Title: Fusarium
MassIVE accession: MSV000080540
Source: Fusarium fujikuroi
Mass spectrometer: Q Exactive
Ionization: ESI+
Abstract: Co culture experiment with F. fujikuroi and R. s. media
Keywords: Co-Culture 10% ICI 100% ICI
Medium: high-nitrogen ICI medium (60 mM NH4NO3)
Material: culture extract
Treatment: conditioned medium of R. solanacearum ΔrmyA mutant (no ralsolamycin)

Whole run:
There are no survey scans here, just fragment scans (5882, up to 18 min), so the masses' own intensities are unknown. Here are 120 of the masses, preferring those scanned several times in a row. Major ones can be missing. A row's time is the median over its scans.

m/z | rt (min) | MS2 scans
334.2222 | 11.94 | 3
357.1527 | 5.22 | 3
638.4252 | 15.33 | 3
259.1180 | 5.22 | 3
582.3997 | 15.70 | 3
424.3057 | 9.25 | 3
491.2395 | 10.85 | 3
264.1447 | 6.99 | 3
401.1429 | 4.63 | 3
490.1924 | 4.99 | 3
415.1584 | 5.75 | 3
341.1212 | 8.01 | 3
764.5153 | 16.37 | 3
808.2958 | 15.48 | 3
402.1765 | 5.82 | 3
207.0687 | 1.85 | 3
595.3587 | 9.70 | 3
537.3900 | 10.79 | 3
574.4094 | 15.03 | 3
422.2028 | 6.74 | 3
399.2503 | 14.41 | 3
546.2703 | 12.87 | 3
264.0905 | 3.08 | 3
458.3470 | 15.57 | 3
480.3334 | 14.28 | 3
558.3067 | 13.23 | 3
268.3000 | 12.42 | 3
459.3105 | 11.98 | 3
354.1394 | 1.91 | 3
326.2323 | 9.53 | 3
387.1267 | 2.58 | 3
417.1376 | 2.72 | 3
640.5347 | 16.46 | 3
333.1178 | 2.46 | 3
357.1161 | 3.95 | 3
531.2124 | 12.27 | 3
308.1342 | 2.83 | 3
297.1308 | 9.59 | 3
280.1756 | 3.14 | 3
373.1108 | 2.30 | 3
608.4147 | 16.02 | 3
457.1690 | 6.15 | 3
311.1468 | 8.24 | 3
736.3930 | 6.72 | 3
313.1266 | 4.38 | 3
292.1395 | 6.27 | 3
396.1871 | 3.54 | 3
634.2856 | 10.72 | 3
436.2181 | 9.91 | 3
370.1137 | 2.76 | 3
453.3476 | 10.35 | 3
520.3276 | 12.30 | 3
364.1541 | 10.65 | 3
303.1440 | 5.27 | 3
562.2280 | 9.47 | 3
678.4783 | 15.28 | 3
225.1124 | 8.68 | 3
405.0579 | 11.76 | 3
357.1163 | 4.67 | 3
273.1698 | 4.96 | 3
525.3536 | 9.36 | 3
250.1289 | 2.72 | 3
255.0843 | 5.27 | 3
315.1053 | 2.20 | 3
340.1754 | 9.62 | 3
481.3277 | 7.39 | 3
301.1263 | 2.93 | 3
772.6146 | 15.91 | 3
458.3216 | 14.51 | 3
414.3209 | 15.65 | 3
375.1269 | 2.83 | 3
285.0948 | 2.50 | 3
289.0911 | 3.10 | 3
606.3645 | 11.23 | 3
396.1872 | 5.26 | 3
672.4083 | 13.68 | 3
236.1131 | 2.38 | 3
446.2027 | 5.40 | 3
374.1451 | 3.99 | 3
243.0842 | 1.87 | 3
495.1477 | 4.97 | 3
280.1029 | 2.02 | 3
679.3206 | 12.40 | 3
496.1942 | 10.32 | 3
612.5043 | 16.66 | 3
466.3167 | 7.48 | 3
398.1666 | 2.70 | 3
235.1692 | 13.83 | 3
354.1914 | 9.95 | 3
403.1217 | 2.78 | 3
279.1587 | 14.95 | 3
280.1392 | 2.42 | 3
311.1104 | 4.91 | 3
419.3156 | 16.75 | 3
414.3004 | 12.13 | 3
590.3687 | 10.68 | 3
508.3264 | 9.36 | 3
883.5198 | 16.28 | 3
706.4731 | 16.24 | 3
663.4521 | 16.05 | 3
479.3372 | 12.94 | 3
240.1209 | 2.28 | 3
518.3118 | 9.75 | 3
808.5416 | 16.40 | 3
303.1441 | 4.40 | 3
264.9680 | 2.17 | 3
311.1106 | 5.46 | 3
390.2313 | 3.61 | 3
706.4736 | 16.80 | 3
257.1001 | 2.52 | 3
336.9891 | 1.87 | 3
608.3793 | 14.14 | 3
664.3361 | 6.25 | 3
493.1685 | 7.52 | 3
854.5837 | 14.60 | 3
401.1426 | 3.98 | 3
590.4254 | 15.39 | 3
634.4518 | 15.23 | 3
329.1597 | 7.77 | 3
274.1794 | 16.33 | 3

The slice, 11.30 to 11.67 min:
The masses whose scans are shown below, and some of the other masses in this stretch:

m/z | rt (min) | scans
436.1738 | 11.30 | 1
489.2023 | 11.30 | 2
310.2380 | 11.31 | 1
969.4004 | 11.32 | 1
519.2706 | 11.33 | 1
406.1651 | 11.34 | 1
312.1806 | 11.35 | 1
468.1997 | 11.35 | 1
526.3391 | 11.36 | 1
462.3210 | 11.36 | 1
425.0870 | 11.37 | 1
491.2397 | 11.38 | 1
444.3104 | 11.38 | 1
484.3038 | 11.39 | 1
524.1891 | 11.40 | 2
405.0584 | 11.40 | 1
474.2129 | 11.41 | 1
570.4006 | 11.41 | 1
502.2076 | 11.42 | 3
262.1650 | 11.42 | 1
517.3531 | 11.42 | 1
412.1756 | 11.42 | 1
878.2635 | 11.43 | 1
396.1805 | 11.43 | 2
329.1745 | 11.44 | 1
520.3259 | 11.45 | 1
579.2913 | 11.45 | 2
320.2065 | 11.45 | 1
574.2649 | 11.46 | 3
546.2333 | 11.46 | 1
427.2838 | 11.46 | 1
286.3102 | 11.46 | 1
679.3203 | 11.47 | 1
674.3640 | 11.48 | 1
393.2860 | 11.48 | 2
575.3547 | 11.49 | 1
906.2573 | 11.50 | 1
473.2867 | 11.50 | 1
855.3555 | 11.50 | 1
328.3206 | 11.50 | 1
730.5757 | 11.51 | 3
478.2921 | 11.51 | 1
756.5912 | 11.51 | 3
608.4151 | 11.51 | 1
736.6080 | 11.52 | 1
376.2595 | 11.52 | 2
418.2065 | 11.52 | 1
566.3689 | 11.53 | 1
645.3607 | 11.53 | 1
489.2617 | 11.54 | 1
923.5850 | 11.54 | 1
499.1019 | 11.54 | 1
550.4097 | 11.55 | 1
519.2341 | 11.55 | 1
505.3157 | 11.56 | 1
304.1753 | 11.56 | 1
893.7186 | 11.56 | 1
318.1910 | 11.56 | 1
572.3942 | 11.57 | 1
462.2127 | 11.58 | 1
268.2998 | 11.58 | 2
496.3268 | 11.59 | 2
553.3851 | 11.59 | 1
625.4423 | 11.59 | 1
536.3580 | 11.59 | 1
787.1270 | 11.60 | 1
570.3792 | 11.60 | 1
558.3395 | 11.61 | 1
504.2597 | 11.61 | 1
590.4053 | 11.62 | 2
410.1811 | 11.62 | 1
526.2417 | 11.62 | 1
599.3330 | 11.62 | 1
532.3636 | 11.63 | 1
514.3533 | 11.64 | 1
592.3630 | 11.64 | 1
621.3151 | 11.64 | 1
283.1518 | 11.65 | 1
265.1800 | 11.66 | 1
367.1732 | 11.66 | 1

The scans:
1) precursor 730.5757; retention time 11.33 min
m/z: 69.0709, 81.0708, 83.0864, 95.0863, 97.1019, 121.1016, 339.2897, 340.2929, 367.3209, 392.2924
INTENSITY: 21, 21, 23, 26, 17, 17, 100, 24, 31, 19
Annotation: Composition C41H81NO7P+; not identified further. Likely class: Glycerophospholipids.
Peak formulas, by exact mass:
m/z 69.0709 C5H9+
m/z 81.0708 C6H9+
m/z 83.0864 C6H11+
m/z 95.0863 C7H11+
m/z 97.1019 C7H13+
m/z 121.1016 C9H13+
m/z 339.2897 C21H39O3+
m/z 367.3209 C23H43O3+
m/z 392.2924 C20H43NO4P+

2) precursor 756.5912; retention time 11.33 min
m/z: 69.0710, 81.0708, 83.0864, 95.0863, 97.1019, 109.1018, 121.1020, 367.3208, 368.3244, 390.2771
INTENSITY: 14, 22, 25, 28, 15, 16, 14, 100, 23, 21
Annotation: Ion C43H83NO7P+, likely [M+H]+ of C43H82NO7P; structure open. Likely class: Glycerophospholipids.
Peak formulas, by exact mass:
m/z 69.0710 C5H9+
m/z 81.0708 C6H9+
m/z 83.0864 C6H11+
m/z 95.0863 C7H11+
m/z 97.1019 C7H13+
m/z 109.1018 C8H13+
m/z 121.1020 C9H13+
m/z 367.3208 C23H43O3+
m/z 390.2771 C20H41NO4P+

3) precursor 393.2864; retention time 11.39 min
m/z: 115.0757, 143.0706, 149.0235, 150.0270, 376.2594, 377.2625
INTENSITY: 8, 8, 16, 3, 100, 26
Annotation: Ion formula probably C21H37N4O3+.
Peak formulas, by exact mass:
m/z 115.0757 C6H11O2+
m/z 149.0235 C8H5O3+
m/z 376.2594 C21H34N3O3+
Ranked candidates for C21H33N3O3 [M+NH4]+:
CC(C)(C)C(=O)Nc1cc(NC(=O)C(C)(C)C)cc(NC(=O)C(C)(C)C)c1, p=0.25
something else, p=0.75

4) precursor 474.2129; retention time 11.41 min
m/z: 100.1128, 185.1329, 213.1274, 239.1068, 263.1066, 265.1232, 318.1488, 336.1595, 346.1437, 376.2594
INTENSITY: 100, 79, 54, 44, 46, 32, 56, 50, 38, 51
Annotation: Reads as calcium adduct ion (CaC16H39N4O7Cl+).

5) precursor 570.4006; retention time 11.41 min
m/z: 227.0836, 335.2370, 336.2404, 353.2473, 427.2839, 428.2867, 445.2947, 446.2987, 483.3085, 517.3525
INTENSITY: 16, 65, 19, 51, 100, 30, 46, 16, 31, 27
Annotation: Unassigned.

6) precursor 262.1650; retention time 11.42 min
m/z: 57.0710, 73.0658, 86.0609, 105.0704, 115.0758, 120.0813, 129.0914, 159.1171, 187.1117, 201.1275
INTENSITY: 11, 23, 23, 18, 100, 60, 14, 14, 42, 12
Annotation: Ion formula probably C12H24NO5+.
Peak formulas, by exact mass:
m/z 57.0710 C4H9+
m/z 73.0658 C4H9O+
m/z 105.0704 C8H9+
m/z 115.0758 C6H11O2+
m/z 129.0914 C7H13O2+

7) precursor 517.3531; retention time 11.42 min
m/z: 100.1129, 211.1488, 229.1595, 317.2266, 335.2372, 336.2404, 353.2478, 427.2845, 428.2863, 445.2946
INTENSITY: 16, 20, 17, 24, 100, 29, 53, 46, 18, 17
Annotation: Ion formula probably C31H49O6+. This ion alone may not settle the call.
Peak formulas, by exact mass:
m/z 211.1488 C16H19+
m/z 229.1595 C16H21O+
m/z 353.2478 C24H33O2+
m/z 427.2845 C27H39O4+
m/z 445.2946 C27H41O5+

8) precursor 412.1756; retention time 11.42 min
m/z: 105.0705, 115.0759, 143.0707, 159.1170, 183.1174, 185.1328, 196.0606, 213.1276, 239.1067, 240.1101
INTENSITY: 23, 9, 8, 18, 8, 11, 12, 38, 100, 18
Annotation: Ion C23H26NO6+, likely [M+H]+ of C23H25NO6; structure open.
Peak formulas, by exact mass:
m/z 105.0705 C8H9+
m/z 115.0759 C6H11O2+
m/z 159.1170 C12H15+
m/z 183.1174 C14H15+
m/z 185.1328 C14H17+
m/z 196.0606 C9H10NO4+
m/z 213.1276 C15H17O+
m/z 239.1067 C16H15O2+

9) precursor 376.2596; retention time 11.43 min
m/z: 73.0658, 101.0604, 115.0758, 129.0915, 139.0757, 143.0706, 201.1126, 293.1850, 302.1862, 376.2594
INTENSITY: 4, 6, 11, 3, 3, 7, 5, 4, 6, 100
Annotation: Ion C21H34N3O3+, likely [M+H]+ of C21H33N3O3; structure open.
Peak formulas, by exact mass:
m/z 73.0658 C4H9O+
m/z 101.0604 C5H9O2+
m/z 115.0758 C6H11O2+
m/z 129.0915 C7H13O2+
m/z 139.0757 C8H11O2+
m/z 302.1862 C17H24N3O2+
m/z 376.2594 C21H34N3O3+ (precursor)
Ranked candidates for C21H33N3O3 [M+H]+:
CC(C)(C)C(=O)Nc1cc(NC(=O)C(C)(C)C)cc(NC(=O)C(C)(C)C)c1, p=0.13
something else, p=0.87

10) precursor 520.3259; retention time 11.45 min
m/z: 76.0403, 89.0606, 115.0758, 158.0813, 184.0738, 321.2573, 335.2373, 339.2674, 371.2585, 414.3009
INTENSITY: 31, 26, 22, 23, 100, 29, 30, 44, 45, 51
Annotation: Small ions: 89.0606 C4H9O2+, 76.0403 C2H6NO2+. Tentative formulas, best first: C27H47NNaO7+ 0.09.

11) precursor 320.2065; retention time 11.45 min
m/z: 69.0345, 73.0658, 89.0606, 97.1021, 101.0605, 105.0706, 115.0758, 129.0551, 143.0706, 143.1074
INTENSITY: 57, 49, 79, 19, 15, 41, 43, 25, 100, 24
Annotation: Ion C15H30NO6+, likely [M+NH4]+ of C15H26O6; structure open.
Peak formulas, by exact mass:
m/z 69.0345 C4H5O+
m/z 73.0658 C4H9O+
m/z 89.0606 C4H9O2+
m/z 97.1021 C7H13+
m/z 101.0605 C5H9O2+
m/z 105.0706 C8H9+
m/z 115.0758 C6H11O2+
m/z 129.0551 C6H9O3+
m/z 143.1074 C8H15O2+

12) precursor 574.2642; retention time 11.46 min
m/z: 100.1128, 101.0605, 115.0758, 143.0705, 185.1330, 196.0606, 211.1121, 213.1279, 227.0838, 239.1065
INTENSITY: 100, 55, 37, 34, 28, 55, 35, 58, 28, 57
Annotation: Small ions: 101.0605 C5H9O2+, 100.1128 C6H14N+. Tentative formulas, best first: C30H40NO10+ 0.29.

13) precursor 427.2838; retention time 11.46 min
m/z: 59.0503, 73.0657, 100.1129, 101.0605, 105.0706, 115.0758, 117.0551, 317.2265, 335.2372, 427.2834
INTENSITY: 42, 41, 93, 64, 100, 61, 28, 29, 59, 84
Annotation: Ion formula probably C27H39O4+. This ion alone may not settle the call.
Peak formulas, by exact mass:
m/z 59.0503 C3H7O+
m/z 73.0657 C4H9O+
m/z 101.0605 C5H9O2+
m/z 105.0706 C8H9+
m/z 115.0758 C6H11O2+
m/z 117.0551 C5H9O3+
m/z 317.2265 C24H29+
m/z 335.2372 C24H31O+
m/z 427.2834 C27H39O4+ (precursor)

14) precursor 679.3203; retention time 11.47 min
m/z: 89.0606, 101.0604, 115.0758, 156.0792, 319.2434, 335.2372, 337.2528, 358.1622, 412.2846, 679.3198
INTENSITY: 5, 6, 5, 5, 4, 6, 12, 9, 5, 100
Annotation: Small ions: 89.0606 C4H9O2+.

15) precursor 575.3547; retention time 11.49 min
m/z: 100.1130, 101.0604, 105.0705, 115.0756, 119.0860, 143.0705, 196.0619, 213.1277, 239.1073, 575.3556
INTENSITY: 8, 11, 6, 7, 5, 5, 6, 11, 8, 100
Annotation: Small ions: 119.0860 C9H11+, 105.0705 C8H9+, 100.1130 C6H14N+.

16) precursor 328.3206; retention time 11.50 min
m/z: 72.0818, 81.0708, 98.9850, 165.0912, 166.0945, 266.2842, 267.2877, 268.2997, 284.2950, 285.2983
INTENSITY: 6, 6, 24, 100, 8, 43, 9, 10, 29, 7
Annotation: Composition C20H42NO2+; not identified further.

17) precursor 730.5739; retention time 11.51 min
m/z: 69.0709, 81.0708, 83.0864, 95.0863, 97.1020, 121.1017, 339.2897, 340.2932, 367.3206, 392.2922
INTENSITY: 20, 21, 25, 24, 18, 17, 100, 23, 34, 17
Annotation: Composition C41H81NO7P+; not identified further.
Peak formulas, by exact mass:
m/z 69.0709 C5H9+
m/z 81.0708 C6H9+
m/z 83.0864 C6H11+
m/z 95.0863 C7H11+
m/z 97.1020 C7H13+
m/z 121.1017 C9H13+
m/z 339.2897 C21H39O3+
m/z 367.3206 C23H43O3+
m/z 392.2922 C20H43NO4P+

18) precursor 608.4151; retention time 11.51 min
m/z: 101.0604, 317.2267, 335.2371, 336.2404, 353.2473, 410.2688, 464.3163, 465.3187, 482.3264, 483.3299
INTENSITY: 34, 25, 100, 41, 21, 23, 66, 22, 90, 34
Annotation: Ion formula probably C34H58NO8+. This ion alone may not settle the call.
Peak formulas, by exact mass:
m/z 101.0604 C5H9O2+
m/z 317.2267 C24H29+
m/z 410.2688 C23H38O6+•
m/z 464.3163 C27H44O6+•
m/z 482.3264 C27H46O7+•

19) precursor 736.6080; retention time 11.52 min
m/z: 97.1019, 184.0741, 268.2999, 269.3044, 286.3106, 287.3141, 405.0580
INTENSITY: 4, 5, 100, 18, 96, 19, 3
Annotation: Tentative formulas, best first: C44H82NO7+ 0.59. Top candidate: [M+H]+ of C44H81NO7. If C44H82NO7+: assigned ions: 286.3106 C18H40NO+, 268.2999 C18H38N+.

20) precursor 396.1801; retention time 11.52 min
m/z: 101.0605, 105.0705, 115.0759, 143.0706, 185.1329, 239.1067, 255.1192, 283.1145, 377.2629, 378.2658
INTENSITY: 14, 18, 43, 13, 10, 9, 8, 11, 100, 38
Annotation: Ion formula probably C23H26NO5+. Some main peaks are unassigned, so the spectrum may be mixed.

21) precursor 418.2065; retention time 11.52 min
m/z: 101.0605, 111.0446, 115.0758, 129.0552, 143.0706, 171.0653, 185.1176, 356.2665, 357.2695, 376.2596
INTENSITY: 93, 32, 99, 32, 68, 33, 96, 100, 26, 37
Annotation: Small ions: 101.0605 C5H9O2+.

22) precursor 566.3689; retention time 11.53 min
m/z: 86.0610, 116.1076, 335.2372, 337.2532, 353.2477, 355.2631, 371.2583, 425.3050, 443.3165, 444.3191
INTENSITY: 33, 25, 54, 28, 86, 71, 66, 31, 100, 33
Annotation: Ion formula probably C31H52NO8+.
Peak formulas, by exact mass:
m/z 355.2631 C24H35O2+
m/z 371.2583 C24H35O3+
m/z 425.3050 C28H41O3+
m/z 443.3165 C28H43O4+

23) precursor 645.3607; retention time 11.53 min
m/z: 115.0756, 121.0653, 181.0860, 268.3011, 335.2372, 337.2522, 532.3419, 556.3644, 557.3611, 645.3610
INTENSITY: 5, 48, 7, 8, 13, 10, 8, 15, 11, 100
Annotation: No annotation.

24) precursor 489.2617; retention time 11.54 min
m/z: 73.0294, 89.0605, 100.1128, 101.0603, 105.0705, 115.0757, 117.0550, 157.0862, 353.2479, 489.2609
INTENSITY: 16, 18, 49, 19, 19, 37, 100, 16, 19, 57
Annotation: Small ions: 117.0550 C5H9O3+, 105.0705 C8H9+, 100.1128 C6H14N+, 89.0605 C4H9O2+, 73.0294 C3H5O2+. Tentative formulas, best first: C23H41N2O7S+ 0.12.

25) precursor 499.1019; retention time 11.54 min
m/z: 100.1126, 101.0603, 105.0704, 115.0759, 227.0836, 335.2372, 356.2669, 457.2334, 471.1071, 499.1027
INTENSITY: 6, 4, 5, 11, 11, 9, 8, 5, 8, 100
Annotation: Neutral losses: CO to 471.1071. Small ions: 105.0704 C8H9+, 100.1126 C6H14N+.

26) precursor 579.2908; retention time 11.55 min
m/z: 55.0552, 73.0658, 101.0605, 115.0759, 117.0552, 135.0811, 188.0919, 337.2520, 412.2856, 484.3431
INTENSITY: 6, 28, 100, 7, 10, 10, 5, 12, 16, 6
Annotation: Small ions: 117.0552 C5H9O3+, 101.0605 C5H9O2+, 73.0658 C4H9O+, 55.0552 C4H7+.

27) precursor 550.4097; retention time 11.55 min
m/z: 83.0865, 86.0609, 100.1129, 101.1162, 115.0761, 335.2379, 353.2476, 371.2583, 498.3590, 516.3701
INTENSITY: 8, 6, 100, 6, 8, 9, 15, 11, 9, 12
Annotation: Small ions: 100.1129 C6H14N+, 86.0609 C4H8NO+, 83.0865 C6H11+.

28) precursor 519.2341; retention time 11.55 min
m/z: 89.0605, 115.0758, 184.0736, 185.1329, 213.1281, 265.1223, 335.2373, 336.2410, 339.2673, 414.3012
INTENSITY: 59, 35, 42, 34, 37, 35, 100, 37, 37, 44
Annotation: Small ions: 89.0605 C4H9O2+.

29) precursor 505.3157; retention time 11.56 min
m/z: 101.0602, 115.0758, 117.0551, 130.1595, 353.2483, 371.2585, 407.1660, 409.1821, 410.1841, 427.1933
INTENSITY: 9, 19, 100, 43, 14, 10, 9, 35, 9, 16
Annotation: Ion formula probably C29H45O7+.
Peak formulas, by exact mass:
m/z 101.0602 C5H9O2+
m/z 115.0758 C6H11O2+
m/z 117.0551 C5H9O3+
m/z 353.2483 C24H33O2+
m/z 371.2585 C24H35O3+
Ranked candidates for C29H44O7 [M+H]+:
COC(=O)CCC(C)C1CCC2C3C(OC(C)=O)CC4CC(=O)CCC4(C)C3CC(OC(C)=O)C12C, p=0.20
COC(=O)CCC(C)C1CCC2C3C(=O)CC4CC(OC(C)=O)CCC4(C)C3CC(OC(C)=O)C12C, p=0.06
something else, p=0.74

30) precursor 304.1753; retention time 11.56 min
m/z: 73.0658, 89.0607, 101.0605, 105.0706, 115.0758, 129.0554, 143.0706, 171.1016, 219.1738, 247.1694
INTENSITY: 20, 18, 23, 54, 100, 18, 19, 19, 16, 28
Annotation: Ion C14H26NO6+, likely [M+NH4]+ of C14H22O6; structure open.
Peak formulas, by exact mass:
m/z 73.0658 C4H9O+
m/z 89.0607 C4H9O2+
m/z 101.0605 C5H9O2+
m/z 105.0706 C8H9+
m/z 115.0758 C6H11O2+
m/z 129.0554 C6H9O3+
m/z 171.1016 C9H15O3+

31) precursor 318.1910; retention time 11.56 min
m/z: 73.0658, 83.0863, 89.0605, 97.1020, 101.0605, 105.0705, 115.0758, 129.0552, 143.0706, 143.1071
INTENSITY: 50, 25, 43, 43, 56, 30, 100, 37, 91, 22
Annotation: Ion C15H28NO6+, likely [M+NH4]+ of C15H24O6; structure open.
Peak formulas, by exact mass:
m/z 73.0658 C4H9O+
m/z 83.0863 C6H11+
m/z 89.0605 C4H9O2+
m/z 97.1020 C7H13+
m/z 101.0605 C5H9O2+
m/z 105.0705 C8H9+
m/z 115.0758 C6H11O2+
m/z 129.0552 C6H9O3+
m/z 143.1071 C8H15O2+

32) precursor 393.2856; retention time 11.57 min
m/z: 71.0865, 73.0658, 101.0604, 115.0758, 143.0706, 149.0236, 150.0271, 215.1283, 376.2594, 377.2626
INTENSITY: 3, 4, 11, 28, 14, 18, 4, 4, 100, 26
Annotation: Ion formula probably C21H37N4O3+.
Peak formulas, by exact mass:
m/z 73.0658 C4H9O+
m/z 101.0604 C5H9O2+
m/z 115.0758 C6H11O2+
m/z 149.0236 C8H5O3+
m/z 376.2594 C21H34N3O3+
Ranked candidates for C21H33N3O3 [M+NH4]+:
CC(C)(C)C(=O)Nc1cc(NC(=O)C(C)(C)C)cc(NC(=O)C(C)(C)C)c1, p=0.25
something else, p=0.75

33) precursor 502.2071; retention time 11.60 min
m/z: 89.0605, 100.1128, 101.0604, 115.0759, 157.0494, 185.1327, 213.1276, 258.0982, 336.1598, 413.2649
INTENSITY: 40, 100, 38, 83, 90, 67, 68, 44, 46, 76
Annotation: Ion C26H32NO9+, likely [M+H]+ of C26H31NO9; structure open. A better scan would help confirm this.
Peak formulas, by exact mass:
m/z 89.0605 C4H9O2+
m/z 100.1128 C6H14N+
m/z 101.0604 C5H9O2+
m/z 115.0759 C6H11O2+
m/z 157.0494 C7H9O4+
m/z 185.1327 C14H17+
m/z 213.1276 C15H17O+
m/z 258.0982 C11H16NO6+
m/z 336.1598 C21H22NO3+

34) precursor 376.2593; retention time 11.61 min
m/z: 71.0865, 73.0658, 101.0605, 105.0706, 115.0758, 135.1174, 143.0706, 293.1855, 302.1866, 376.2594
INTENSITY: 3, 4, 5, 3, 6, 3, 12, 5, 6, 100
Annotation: Tentative formulas, best first: C21H34N3O3+ 0.83. Top candidate: [M+H]+ of C21H33N3O3. If C21H34N3O3+: assigned product ions: 302.1866 C17H24N3O2+, 293.1855 C16H25N2O3+, 135.1174 C10H15+, 115.0758 C6H11O2+, 105.0706 C8H9+, 101.0605 C5H9O2+, 73.0658 C4H9O+, 71.0865 C5H11+.

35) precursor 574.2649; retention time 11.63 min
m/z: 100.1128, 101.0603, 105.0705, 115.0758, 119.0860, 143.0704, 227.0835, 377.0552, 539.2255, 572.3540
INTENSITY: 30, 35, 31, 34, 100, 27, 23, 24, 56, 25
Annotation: Small ions: 119.0860 C9H11+, 105.0705 C8H9+, 100.1128 C6H14N+.

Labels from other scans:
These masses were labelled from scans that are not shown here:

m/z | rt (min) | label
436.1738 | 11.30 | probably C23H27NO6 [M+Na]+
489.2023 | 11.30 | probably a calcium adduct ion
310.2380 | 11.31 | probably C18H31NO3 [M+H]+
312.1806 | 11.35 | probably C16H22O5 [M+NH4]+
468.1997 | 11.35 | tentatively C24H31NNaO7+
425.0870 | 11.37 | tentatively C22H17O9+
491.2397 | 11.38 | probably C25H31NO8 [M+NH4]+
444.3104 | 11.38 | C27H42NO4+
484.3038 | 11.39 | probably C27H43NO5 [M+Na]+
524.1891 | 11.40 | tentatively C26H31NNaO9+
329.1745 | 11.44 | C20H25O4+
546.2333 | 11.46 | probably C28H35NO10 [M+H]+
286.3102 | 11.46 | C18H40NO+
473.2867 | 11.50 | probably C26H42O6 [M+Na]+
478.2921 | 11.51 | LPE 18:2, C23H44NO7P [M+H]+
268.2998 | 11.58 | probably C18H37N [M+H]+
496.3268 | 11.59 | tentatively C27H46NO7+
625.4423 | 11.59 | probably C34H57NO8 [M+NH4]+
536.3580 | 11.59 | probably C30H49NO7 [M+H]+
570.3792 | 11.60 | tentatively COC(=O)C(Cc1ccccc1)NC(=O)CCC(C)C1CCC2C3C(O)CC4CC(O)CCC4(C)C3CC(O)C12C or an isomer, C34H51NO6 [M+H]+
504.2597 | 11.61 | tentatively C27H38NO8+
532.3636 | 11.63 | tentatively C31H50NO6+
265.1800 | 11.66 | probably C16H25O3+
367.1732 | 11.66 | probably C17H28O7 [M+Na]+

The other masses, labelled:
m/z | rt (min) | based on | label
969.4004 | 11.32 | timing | probably [2M+Na]+ of the molecule that gives 491.2397 (C25H31NO8)
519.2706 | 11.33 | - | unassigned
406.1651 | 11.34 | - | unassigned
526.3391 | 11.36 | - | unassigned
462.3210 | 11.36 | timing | probably [M+H]+ of the molecule that gives 484.3038 (C27H43NO5)
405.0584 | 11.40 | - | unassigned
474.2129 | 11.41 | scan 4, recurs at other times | probably a calcium adduct ion (perhaps background, or a peak's tail)
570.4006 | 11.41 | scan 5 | unassigned
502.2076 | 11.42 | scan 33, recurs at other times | probably C26H31NO9 [M+H]+ (perhaps background, or a peak's tail)
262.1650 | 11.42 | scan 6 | tentatively C12H24NO5+
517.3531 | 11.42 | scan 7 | tentatively C31H49O6+
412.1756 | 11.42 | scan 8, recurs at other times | probably C23H25NO6 [M+H]+ (perhaps background, or a peak's tail)
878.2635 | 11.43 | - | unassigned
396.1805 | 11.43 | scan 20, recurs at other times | tentatively C23H26NO5+ (the spectrum may be mixed) (perhaps background, or a peak's tail)
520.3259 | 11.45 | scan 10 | unassigned
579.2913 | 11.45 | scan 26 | unassigned
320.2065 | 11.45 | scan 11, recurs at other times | probably C15H26O6 [M+NH4]+ (perhaps background, or a peak's tail)
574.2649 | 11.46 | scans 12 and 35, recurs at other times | unassigned (perhaps background, or a peak's tail)
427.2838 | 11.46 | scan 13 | tentatively C27H39O4+
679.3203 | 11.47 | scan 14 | unassigned
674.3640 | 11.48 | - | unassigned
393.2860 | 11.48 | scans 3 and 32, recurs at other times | tentatively C21H37N4O3+ (perhaps background, or a peak's tail)
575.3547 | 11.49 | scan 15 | unassigned
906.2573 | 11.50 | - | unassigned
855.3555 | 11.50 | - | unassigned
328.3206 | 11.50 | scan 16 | probably C20H42NO2+
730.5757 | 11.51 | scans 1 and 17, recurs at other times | C41H81NO7P+ (perhaps background, or a peak's tail)
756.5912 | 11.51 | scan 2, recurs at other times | probably C43H82NO7P [M+H]+ (perhaps background, or a peak's tail)
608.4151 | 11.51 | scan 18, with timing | probably [M+H]+ of the molecule that gives 625.4423 (C34H57NO8)
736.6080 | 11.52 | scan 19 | unassigned
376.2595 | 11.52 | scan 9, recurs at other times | probably C21H33N3O3 [M+H]+ (perhaps background, or a peak's tail)
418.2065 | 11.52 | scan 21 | unassigned
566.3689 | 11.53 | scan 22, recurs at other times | tentatively C31H52NO8+ (perhaps background, or a peak's tail)
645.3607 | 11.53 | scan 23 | unassigned
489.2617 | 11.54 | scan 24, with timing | probably [M+K]+ of the molecule that gives 473.2867 (C26H42O6)
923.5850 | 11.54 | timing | probably [2M+Na]+ of the molecule that gives 473.2867 (C26H42O6)
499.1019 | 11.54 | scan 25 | unassigned
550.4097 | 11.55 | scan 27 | unassigned
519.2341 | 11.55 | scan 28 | unassigned
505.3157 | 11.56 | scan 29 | tentatively C29H45O7+
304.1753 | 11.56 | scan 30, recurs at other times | probably C14H22O6 [M+NH4]+ (perhaps background, or a peak's tail)
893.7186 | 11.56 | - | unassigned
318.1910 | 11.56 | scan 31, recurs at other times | probably C15H24O6 [M+NH4]+ (perhaps background, or a peak's tail)
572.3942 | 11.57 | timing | probably [M+H-2H2O]+ of the molecule that gives 625.4423 (C34H57NO8)
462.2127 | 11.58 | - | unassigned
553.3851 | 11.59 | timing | probably [M+NH4]+ of the molecule that gives 536.3580 (C30H49NO7)
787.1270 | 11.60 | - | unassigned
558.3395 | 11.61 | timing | probably [M+Na]+ of the molecule that gives 536.3580 (C30H49NO7)
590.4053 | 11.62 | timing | probably [M+H-H2O]+ of the molecule that gives 625.4423 (C34H57NO8)
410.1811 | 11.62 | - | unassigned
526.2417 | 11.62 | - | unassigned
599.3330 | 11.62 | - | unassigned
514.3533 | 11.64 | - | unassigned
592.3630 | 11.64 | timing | probably [M+Na]+ of the molecule that gives 570.3792 (C34H51NO6)
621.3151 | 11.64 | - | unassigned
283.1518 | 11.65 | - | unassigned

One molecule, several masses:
- At 11.38 min, 2 masses probably come from one molecule, C25H31NO8: 491.2397 [M+NH4]+ and 969.4004 [2M+Na]+.
- At 11.39 min, 2 masses probably come from one molecule, C27H43NO5: 484.3038 [M+Na]+ and 462.3210 [M+H]+.
- At 11.50 min, 3 masses probably come from one molecule, C26H42O6: 473.2867 [M+Na]+, 489.2617 [M+K]+ and 923.5850 [2M+Na]+.
- At 11.59 min, 4 masses probably come from one molecule, C34H57NO8: 625.4423 [M+NH4]+, 608.4151 [M+H]+, 590.4053 [M+H-H2O]+ and 572.3942 [M+H-2H2O]+.
- At 11.59 min, 3 masses probably come from one molecule, C30H49NO7: 536.3580 [M+H]+, 558.3395 [M+Na]+ and 553.3851 [M+NH4]+.
- At 11.60 min, 2 masses probably come from one molecule, tentatively COC(=O)C(Cc1ccccc1)NC(=O)CCC(C)C1CCC2C3C(O)CC4CC(O)CCC4(C)C3CC(O)C12C or an isomer (C34H51NO6): 570.3792 [M+H]+ and 592.3630 [M+Na]+.